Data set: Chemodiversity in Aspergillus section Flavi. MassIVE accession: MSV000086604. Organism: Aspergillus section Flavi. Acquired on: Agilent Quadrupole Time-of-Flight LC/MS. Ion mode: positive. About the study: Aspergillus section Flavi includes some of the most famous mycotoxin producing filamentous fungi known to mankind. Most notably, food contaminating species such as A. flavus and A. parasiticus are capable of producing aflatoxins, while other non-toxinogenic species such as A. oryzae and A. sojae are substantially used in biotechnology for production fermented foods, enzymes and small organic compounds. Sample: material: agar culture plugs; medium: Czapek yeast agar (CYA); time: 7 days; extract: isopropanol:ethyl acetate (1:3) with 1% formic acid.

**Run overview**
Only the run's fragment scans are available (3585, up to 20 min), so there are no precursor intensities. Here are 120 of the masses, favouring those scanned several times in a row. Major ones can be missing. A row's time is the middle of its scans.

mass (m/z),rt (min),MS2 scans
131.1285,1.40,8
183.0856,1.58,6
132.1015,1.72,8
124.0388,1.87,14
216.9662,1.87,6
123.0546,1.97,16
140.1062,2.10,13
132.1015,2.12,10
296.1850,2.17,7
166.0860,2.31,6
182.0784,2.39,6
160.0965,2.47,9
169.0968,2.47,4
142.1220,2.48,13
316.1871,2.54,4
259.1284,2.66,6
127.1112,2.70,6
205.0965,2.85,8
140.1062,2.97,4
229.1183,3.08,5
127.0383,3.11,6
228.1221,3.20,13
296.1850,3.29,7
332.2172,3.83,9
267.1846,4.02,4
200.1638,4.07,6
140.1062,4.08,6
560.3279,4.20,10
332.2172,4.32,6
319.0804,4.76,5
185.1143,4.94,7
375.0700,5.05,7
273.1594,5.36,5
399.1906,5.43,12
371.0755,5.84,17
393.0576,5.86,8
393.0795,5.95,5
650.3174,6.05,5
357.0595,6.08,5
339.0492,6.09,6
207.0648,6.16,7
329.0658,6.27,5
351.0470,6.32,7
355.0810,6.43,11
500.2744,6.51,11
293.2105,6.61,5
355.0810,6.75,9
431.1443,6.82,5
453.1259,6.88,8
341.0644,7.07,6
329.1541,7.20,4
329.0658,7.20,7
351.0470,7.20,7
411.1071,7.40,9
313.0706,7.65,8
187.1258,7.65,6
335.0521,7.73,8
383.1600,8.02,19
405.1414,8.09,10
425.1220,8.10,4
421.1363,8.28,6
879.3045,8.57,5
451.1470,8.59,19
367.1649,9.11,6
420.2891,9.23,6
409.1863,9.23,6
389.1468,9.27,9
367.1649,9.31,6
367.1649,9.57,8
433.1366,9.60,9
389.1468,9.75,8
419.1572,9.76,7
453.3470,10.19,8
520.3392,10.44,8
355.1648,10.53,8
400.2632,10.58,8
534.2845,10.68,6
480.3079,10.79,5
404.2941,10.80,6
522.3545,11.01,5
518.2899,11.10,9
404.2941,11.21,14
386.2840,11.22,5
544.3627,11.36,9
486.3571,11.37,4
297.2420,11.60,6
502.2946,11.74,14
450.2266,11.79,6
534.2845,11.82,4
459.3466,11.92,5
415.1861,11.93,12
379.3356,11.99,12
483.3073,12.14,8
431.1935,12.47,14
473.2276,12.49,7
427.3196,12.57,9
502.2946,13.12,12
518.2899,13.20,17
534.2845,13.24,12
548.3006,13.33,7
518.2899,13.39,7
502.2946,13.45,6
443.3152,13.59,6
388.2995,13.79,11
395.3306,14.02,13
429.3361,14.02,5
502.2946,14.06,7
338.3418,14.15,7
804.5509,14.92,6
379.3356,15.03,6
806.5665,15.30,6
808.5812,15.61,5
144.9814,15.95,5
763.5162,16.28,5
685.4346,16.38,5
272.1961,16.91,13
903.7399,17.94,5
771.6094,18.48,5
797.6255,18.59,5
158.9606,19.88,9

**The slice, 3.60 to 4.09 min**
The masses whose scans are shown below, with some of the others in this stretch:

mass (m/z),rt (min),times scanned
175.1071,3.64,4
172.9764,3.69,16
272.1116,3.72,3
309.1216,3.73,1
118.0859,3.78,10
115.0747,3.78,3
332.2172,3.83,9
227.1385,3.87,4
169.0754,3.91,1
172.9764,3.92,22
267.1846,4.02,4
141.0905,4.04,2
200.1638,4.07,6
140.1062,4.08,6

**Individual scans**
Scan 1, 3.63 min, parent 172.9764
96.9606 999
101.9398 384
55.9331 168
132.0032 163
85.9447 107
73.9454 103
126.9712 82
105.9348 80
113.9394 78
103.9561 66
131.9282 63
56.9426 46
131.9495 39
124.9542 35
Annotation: Likely inorganic or metal-containing ion. (p = 0.80)

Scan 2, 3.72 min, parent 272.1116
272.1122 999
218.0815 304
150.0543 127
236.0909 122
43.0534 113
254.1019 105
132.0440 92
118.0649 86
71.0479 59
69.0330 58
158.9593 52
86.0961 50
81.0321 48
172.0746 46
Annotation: C12H18NO6+; most likely C12H17NO6 as [M+H]+. No structure assigned. (p = 1.00). Class: Benzene and substituted derivatives.
Peak formulas, by exact mass: 43.0534 = C3H7+; 69.0330 = C4H5O+; 71.0479 = C4H7O+; 81.0321 = C5H5O+; 86.0961 = C5H12N+; 118.0649 = C8H8N+; 132.0440 = C8H6NO+; 150.0543 = C8H8NO2+; 172.0746 = C11H10NO+; 218.0815 = C12H12NO3+ (3 H2O lost); 236.0909 = C12H14NO4+ (2 H2O lost); 254.1019 = C12H16NO5+ (H2O lost); 272.1122 = C12H18NO6+ (precursor)
Structure candidates for C12H17NO6 [M+H]+, most likely first: O=C(O)c1ccccc1NCC(O)C(O)C(O)CO, p=0.44; O=C(O)c1ccc(NCC(O)C(O)C(O)CO)cc1 (in silico), p=0.08; other, p=0.48

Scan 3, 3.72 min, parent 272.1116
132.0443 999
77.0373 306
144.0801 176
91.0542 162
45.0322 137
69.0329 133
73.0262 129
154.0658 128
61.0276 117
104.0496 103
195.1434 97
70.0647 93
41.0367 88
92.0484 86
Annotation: Tentatively O=C(O)c1ccccc1NCC(O)C(O)C(O)CO (C12H17NO6, [M+H]+). (p = 0.68). Class: Benzene and substituted derivatives.
Peak formulas, by exact mass: 45.0322 = C2H5O+; 61.0276 = C2H5O2+; 69.0329 = C4H5O+; 70.0647 = C4H8N+; 77.0373 = C6H5+; 91.0542 = C7H7+; 92.0484 = C6H6N+; 104.0496 = C7H6N+; 132.0443 = C8H6NO+; 144.0801 = C10H10N+; 154.0658 = C11H8N+
Structure candidates for C12H17NO6 [M+H]+, most likely first: O=C(O)c1ccccc1NCC(O)C(O)C(O)CO, p=0.68; other, p=0.32

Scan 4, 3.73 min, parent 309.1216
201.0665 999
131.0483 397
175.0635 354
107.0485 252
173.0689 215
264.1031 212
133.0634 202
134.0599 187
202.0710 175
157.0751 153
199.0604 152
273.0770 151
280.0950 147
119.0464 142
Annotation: Ion formula probably C18H17N2O3+. This scan alone may not settle the call. (p = 0.72).
Peak formulas, by exact mass: 107.0485 = C7H7O+; 131.0483 = C9H7O+; 133.0634 = C9H9O+; 134.0599 = C8H8NO+; 157.0751 = C10H9N2+; 175.0635 = C10H9NO2+•; 201.0665 = C11H9N2O2+; 273.0770 = C18H11NO2+•; 280.0950 = C17H14NO3+ (CH3N lost)

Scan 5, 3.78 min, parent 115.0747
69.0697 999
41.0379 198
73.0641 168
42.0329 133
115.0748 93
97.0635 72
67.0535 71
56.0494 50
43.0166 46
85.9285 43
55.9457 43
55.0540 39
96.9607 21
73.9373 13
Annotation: C6H11O2+; most likely C6H10O2 as [M+H]+. No structure assigned. (p = 0.90). Class: Lactones.
Peak formulas, by exact mass: 41.0379 = C3H5+ (C3H6O2 lost); 43.0166 = C2H3O+ (C4H8O lost); 67.0535 = C5H7+ (CH4O2 lost); 69.0697 = C5H9+ (CH2O2 lost); 73.0641 = C4H9O+ (C2H2O lost); 97.0635 = C6H9O+ (H2O lost); 115.0748 = C6H11O2+ (precursor)
Structure candidates for C6H10O2 [M+H]+, most likely first: Caprolactone, O=C1CCCCCO1, p=0.38; 5-Hexanolide, CC1CCCC(=O)O1, p=0.07; Gamma-Caprolactone, CCC1CCC(=O)O1, p=0.05; other, p=0.50

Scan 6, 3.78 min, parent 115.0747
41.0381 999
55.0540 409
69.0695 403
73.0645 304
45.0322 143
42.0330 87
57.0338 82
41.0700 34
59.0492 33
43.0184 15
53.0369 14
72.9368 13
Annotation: C6H11O2+; most likely C6H10O2 as [M+H]+. No structure assigned. (p = 0.74).
Peak formulas, by exact mass: 41.0381 = C3H5+ (C3H6O2 lost); 45.0322 = C2H5O+ (C4H6O lost); 55.0540 = C4H7+ (C2H4O2 lost); 57.0338 = C3H5O+ (C3H6O lost); 69.0695 = C5H9+ (CH2O2 lost); 73.0645 = C4H9O+ (C2H2O lost)

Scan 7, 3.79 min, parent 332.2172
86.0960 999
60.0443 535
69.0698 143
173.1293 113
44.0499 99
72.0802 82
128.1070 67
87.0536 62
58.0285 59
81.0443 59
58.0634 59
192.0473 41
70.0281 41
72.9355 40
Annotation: C15H30N3O5+; most likely C15H29N3O5 as [M+H]+. No structure assigned. (p = 0.99).
Peak formulas, by exact mass: 44.0499 = C2H6N+; 58.0285 = C2H4NO+; 60.0443 = C2H6NO+; 69.0698 = C5H9+; 70.0281 = C3H4NO+; 72.0802 = C4H10N+; 81.0443 = C4H5N2+; 86.0960 = C5H12N+; 128.1070 = C7H14NO+
Structure candidates for C15H29N3O5 [M+H]+, most likely first: Ser-Ile-Ile, CCC(C)C(NC(=O)C(NC(=O)C(N)CO)C(C)CC)C(=O)O, p=0.07; Ser-Ile-Leu, CCC(C)C(NC(=O)C(N)CO)C(=O)NC(CC(C)C)C(=O)O, p=0.04; other, p=0.89

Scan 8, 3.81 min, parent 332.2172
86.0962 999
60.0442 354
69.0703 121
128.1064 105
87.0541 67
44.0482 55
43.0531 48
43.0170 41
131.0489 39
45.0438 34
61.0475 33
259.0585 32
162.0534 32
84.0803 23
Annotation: C15H30N3O5+; most likely C15H29N3O5 as [M+H]+. No structure assigned. (p = 1.00). Class: Carboxylic acids and derivatives.
Peak formulas, by exact mass: 43.0170 = C2H3O+; 43.0531 = C3H7+; 44.0482 = C2H6N+; 60.0442 = C2H6NO+; 69.0703 = C5H9+; 86.0962 = C5H12N+; 87.0541 = C3H7N2O+; 128.1064 = C7H14NO+
Structure candidates for C15H29N3O5 [M+H]+, most likely first: Ser-Leu-Ile, CCC(C)C(NC(=O)C(CC(C)C)NC(=O)C(N)CO)C(=O)O, p=0.09; Marimastat, CNC(=O)C(NC(=O)C(CC(C)C)C(O)C(=O)NO)C(C)(C)C, p=0.07; Ser-Ile-Ile, CCC(C)C(NC(=O)C(NC(=O)C(N)CO)C(C)CC)C(=O)O, p=0.06; Ser-Ile-Leu, CCC(C)C(NC(=O)C(N)CO)C(=O)NC(CC(C)C)C(=O)O, p=0.06; Ile-Ser-Ile, CCC(C)C(N)C(=O)NC(CO)C(=O)NC(C(=O)O)C(C)CC, p=0.03; other, p=0.69

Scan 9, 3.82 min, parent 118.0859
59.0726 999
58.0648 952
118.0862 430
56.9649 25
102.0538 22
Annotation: Composition C5H12NO2+; not identified further. (p = 1.00). Class: Carboxylic acids and derivatives.
Peak formulas, by exact mass: 58.0648 = C3H8N+ (C2H4O2 lost); 118.0862 = C5H12NO2+ (precursor)

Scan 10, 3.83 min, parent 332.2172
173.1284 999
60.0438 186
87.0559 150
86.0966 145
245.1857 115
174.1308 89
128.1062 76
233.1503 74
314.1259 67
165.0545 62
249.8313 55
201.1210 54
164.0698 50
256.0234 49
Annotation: C15H30N3O5+; most likely C15H29N3O5 as [M+H]+. No structure assigned. (p = 0.95). Class: Carboxylic acids and derivatives.
Peak formulas, by exact mass: 60.0438 = C2H6NO+; 86.0966 = C5H12N+; 87.0559 = C3H7N2O+; 128.1062 = C7H14NO+; 164.0698 = C9H10NO2+; 165.0545 = C9H9O3+; 173.1284 = C8H17N2O2+; 233.1503 = C10H21N2O4+ (C5H9NO lost); 245.1857 = C12H25N2O3+ (C3H5NO2 lost)
Structure candidates for C15H29N3O5 [M+H]+, most likely first: Ser-Ile-Ile, CCC(C)C(NC(=O)C(NC(=O)C(N)CO)C(C)CC)C(=O)O, p=0.16; Ser-Ile-Leu, CCC(C)C(NC(=O)C(N)CO)C(=O)NC(CC(C)C)C(=O)O, p=0.10; Ser-Leu-Leu, CC(C)CC(NC(=O)C(CC(C)C)NC(=O)C(N)CO)C(=O)O, p=0.04; Ser-Leu-Ile, CCC(C)C(NC(=O)C(CC(C)C)NC(=O)C(N)CO)C(=O)O, p=0.04; other, p=0.66

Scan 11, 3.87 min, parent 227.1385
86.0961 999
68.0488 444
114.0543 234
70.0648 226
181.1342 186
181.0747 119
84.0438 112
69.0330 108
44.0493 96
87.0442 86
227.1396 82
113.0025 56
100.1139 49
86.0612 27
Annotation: C11H19N2O3+; most likely C11H18N2O3 as [M+H]+. No structure assigned. (p = 0.89). Class: Carboxylic acids and derivatives.
Peak formulas, by exact mass: 44.0493 = C2H6N+; 68.0488 = C4H6N+; 69.0330 = C4H5O+; 70.0648 = C4H8N+; 84.0438 = C4H6NO+; 86.0961 = C5H12N+; 87.0442 = C4H7O2+; 114.0543 = C5H8NO2+; 181.1342 = C10H17N2O+ (CH2O2 lost); 227.1396 = C11H19N2O3+ (precursor)
Structure candidates for C11H18N2O3 [M+H]+, most likely first: CC(C)CC1NC(=O)C2C(O)CCN2C1=O, p=0.06; CCC(C)C1NC(=O)C2C(O)CCN2C1=O, p=0.06; CC(C)CC1N=C(O)C2CCC(O)N2C1=O, p=0.05; Staphyloamide A, CCC(C)C1NC(=O)C2(O)CCCN2C1=O, p=0.04; other, p=0.79

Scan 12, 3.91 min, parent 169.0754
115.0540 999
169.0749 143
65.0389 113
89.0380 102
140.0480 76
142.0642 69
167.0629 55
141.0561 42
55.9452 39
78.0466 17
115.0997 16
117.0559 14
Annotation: [M+H]+, C11H8N2, c1ccc2c(c1)[nH]c1cnccc12, Norharman [level 2]. Compound class: Indoles and derivatives.
Peak formulas, by exact mass: 65.0389 = C5H5+; 89.0380 = C7H5+ (C4H4N2 lost); 115.0540 = C9H7+ (C2H2N2 lost); 140.0480 = C10H6N+ (CH3N lost); 142.0642 = C10H8N+ (HCN lost); 169.0749 = C11H9N2+ (precursor)

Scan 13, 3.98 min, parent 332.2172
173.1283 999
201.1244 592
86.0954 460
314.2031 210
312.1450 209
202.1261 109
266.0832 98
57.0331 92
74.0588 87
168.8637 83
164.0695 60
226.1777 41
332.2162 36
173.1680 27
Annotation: C15H30N3O5+; most likely C15H29N3O5 as [M+H]+. No structure assigned. (p = 0.94). Class: Carboxylic acids and derivatives.
Peak formulas, by exact mass: 57.0331 = C3H5O+; 74.0588 = C3H8NO+; 86.0954 = C5H12N+; 164.0695 = C9H10NO2+; 173.1283 = C8H17N2O2+; 201.1244 = C12H15N3+•; 332.2162 = C15H30N3O5+ (precursor)
Structure candidates for C15H29N3O5 [M+H]+, most likely first: Ser-Leu-Leu, CC(C)CC(NC(=O)C(CC(C)C)NC(=O)C(N)CO)C(=O)O, p=0.23; Ser-Leu-Ile, CCC(C)C(NC(=O)C(CC(C)C)NC(=O)C(N)CO)C(=O)O, p=0.09; Ser-Ile-Leu, CCC(C)C(NC(=O)C(N)CO)C(=O)NC(CC(C)C)C(=O)O, p=0.07; Ser-Ile-Ile, CCC(C)C(NC(=O)C(NC(=O)C(N)CO)C(C)CC)C(=O)O, p=0.05; other, p=0.56

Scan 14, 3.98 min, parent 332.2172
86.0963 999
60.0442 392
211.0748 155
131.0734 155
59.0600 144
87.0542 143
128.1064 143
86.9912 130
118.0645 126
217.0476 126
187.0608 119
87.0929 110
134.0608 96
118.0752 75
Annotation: Ion formula probably C15H30N3O5+. (p = 0.68).
Peak formulas, by exact mass: 59.0600 = C2H7N2+; 60.0442 = C2H6NO+; 86.0963 = C5H12N+; 87.0542 = C3H7N2O+; 118.0645 = C8H8N+; 128.1064 = C7H14NO+; 131.0734 = C9H9N+•; 134.0608 = C8H8NO+; 187.0608 = C8H11O5+

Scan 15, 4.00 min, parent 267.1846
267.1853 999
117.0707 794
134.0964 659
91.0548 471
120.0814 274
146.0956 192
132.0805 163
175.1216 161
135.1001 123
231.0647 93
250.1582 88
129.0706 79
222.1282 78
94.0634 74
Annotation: Composition C18H23N2+; not identified further. (p = 1.00).
Peak formulas, by exact mass: 91.0548 = C7H7+; 117.0707 = C9H9+; 120.0814 = C8H10N+; 129.0706 = C10H9+; 132.0805 = C9H10N+; 134.0964 = C9H12N+; 146.0956 = C10H12N+; 175.1216 = C11H15N2+ (C7H8 lost); 222.1282 = C16H16N+ (C2H7N lost); 250.1582 = C18H20N+ (NH3 lost); 267.1853 = C18H23N2+ (precursor)

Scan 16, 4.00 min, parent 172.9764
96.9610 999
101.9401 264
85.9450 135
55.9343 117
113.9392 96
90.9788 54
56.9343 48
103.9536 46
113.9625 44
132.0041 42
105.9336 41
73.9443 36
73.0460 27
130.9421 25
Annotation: Likely inorganic or metal-containing ion. (p = 0.80)

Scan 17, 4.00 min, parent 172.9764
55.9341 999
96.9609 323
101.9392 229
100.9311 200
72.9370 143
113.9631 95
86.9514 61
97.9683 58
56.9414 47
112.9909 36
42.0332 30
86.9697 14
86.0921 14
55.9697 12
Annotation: Likely inorganic or metal-containing ion. (p = 0.80)

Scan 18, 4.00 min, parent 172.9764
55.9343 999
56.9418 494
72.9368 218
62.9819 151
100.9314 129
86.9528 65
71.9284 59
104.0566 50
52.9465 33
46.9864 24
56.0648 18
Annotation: Likely inorganic or metal-containing ion. (p = 0.80)

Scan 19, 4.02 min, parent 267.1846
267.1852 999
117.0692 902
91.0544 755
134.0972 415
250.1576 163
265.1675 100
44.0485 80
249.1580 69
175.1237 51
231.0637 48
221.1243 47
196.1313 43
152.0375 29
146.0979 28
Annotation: C18H23N2+; most likely C18H22N2 as [M+H]+. No structure assigned. (p = 0.93).
Peak formulas, by exact mass: 44.0485 = C2H6N+; 91.0544 = C7H7+; 117.0692 = C9H9+; 134.0972 = C9H12N+; 175.1237 = C11H15N2+ (C7H8 lost); 250.1576 = C18H20N+ (NH3 lost); 267.1852 = C18H23N2+ (precursor)
Structure candidates for C18H22N2 [M+H]+, most likely first: Xenocockiamide A, c1ccc(CC2CNC(Cc3ccccc3)CN2)cc1, p=0.40; other, p=0.60

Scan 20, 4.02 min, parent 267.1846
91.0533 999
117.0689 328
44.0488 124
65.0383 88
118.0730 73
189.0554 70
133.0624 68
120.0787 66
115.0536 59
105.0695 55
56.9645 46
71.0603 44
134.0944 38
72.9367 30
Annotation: Composition C18H23N2+; not identified further. (p = 0.99).
Peak formulas, by exact mass: 44.0488 = C2H6N+; 65.0383 = C5H5+; 71.0603 = C3H7N2+; 91.0533 = C7H7+; 105.0695 = C8H9+; 115.0536 = C9H7+; 117.0689 = C9H9+
Structure candidates, most likely first: tranylcypromine, NC1CC1c1ccccc1 as [2M+H]+, p=0.17; Xenocockiamide A, c1ccc(CC2CNC(Cc3ccccc3)CN2)cc1 as [M+H]+, p=0.07; other, p=0.76

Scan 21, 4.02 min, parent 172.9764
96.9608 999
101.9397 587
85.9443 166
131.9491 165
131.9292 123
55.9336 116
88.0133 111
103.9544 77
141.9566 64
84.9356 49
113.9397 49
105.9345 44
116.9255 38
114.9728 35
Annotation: Likely inorganic or metal-containing ion. (p = 0.80)

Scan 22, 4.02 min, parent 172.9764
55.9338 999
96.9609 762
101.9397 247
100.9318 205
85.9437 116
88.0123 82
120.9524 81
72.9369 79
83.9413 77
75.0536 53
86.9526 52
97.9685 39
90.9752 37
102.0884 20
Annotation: Likely inorganic or metal-containing ion. (p = 0.80)

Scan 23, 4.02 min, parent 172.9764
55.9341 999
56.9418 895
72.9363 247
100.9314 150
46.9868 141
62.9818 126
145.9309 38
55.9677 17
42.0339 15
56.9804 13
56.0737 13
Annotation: Likely inorganic or metal-containing ion. (p = 0.80)

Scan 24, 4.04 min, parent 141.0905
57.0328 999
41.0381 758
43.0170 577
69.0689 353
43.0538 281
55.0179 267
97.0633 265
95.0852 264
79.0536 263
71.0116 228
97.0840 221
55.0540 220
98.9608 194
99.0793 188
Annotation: Composition C8H13O2+; not identified further. (p = 0.99).
Peak formulas, by exact mass: 41.0381 = C3H5+; 43.0170 = C2H3O+ (C6H10O lost); 43.0538 = C3H7+ (C5H6O2 lost); 55.0179 = C3H3O+ (C5H10O lost); 55.0540 = C4H7+ (C4H6O2 lost); 57.0328 = C3H5O+ (C5H8O lost); 69.0689 = C5H9+ (C3H4O2 lost); 71.0116 = C3H3O2+ (C5H10 lost); 79.0536 = C6H7+ (C2H6O2 lost); 95.0852 = C7H11+ (CH2O2 lost); 99.0793 = C6H11O+ (C2H2O lost)

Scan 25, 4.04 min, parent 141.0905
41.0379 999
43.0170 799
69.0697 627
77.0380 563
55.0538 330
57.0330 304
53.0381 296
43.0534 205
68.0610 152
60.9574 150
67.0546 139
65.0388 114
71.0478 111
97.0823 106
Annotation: C8H13O2+; most likely C8H12O2 as [M+H]+. No structure assigned. (p = 0.79).
Peak formulas, by exact mass: 41.0379 = C3H5+; 43.0170 = C2H3O+ (C6H10O lost); 43.0534 = C3H7+ (C5H6O2 lost); 53.0381 = C4H5+ (C4H8O2 lost); 55.0538 = C4H7+ (C4H6O2 lost); 57.0330 = C3H5O+ (C5H8O lost); 65.0388 = C5H5+ (C3H8O2 lost); 67.0546 = C5H7+ (C3H6O2 lost); 69.0697 = C5H9+ (C3H4O2 lost); 71.0478 = C4H7O+ (C4H6O lost); 77.0380 = C6H5+

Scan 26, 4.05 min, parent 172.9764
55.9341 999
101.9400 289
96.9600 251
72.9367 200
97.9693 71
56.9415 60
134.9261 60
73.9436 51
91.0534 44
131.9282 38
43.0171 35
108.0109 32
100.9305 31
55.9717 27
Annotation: Likely inorganic or metal-containing ion. (p = 0.80)

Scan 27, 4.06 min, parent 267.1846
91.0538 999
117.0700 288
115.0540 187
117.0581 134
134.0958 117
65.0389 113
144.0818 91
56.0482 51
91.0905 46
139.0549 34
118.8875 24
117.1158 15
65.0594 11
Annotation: Composition C18H23N2+; not identified further. (p = 0.99).
Peak formulas, by exact mass: 56.0482 = C3H6N+; 65.0389 = C5H5+; 91.0538 = C7H7+; 115.0540 = C9H7+; 117.0581 = C8H7N+•; 117.0700 = C9H9+; 134.0958 = C9H12N+
Structure candidates, most likely first: tranylcypromine, NC1CC1c1ccccc1 as [2M+H]+, p=0.17; Xenocockiamide A, c1ccc(CC2CNC(Cc3ccccc3)CN2)cc1 as [M+H]+, p=0.07; other, p=0.76

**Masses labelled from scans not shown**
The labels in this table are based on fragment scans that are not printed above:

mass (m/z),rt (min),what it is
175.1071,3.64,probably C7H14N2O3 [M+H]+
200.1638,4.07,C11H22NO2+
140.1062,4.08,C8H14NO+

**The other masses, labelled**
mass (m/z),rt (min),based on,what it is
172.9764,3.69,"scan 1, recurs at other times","probably an inorganic or metal-containing ion (perhaps background, or a peak's tail)"
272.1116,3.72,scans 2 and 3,"tentatively O=C(O)c1ccccc1NCC(O)C(O)C(O)CO, C12H17NO6 [M+H]+"
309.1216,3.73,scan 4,tentatively C18H17N2O3+
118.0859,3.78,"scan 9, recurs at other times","C5H12NO2+ (perhaps background, or a peak's tail)"
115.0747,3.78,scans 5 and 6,probably C6H10O2 [M+H]+
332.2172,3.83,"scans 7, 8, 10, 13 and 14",probably C15H29N3O5 [M+H]+
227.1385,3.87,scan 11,probably C11H18N2O3 [M+H]+
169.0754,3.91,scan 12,"putatively Norharman, C11H8N2 [M+H]+"
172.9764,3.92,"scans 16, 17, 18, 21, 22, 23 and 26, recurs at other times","probably an inorganic or metal-containing ion (perhaps background, or a peak's tail)"
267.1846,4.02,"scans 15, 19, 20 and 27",probably C18H22N2 [M+H]+
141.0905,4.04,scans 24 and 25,probably C8H12O2 [M+H]+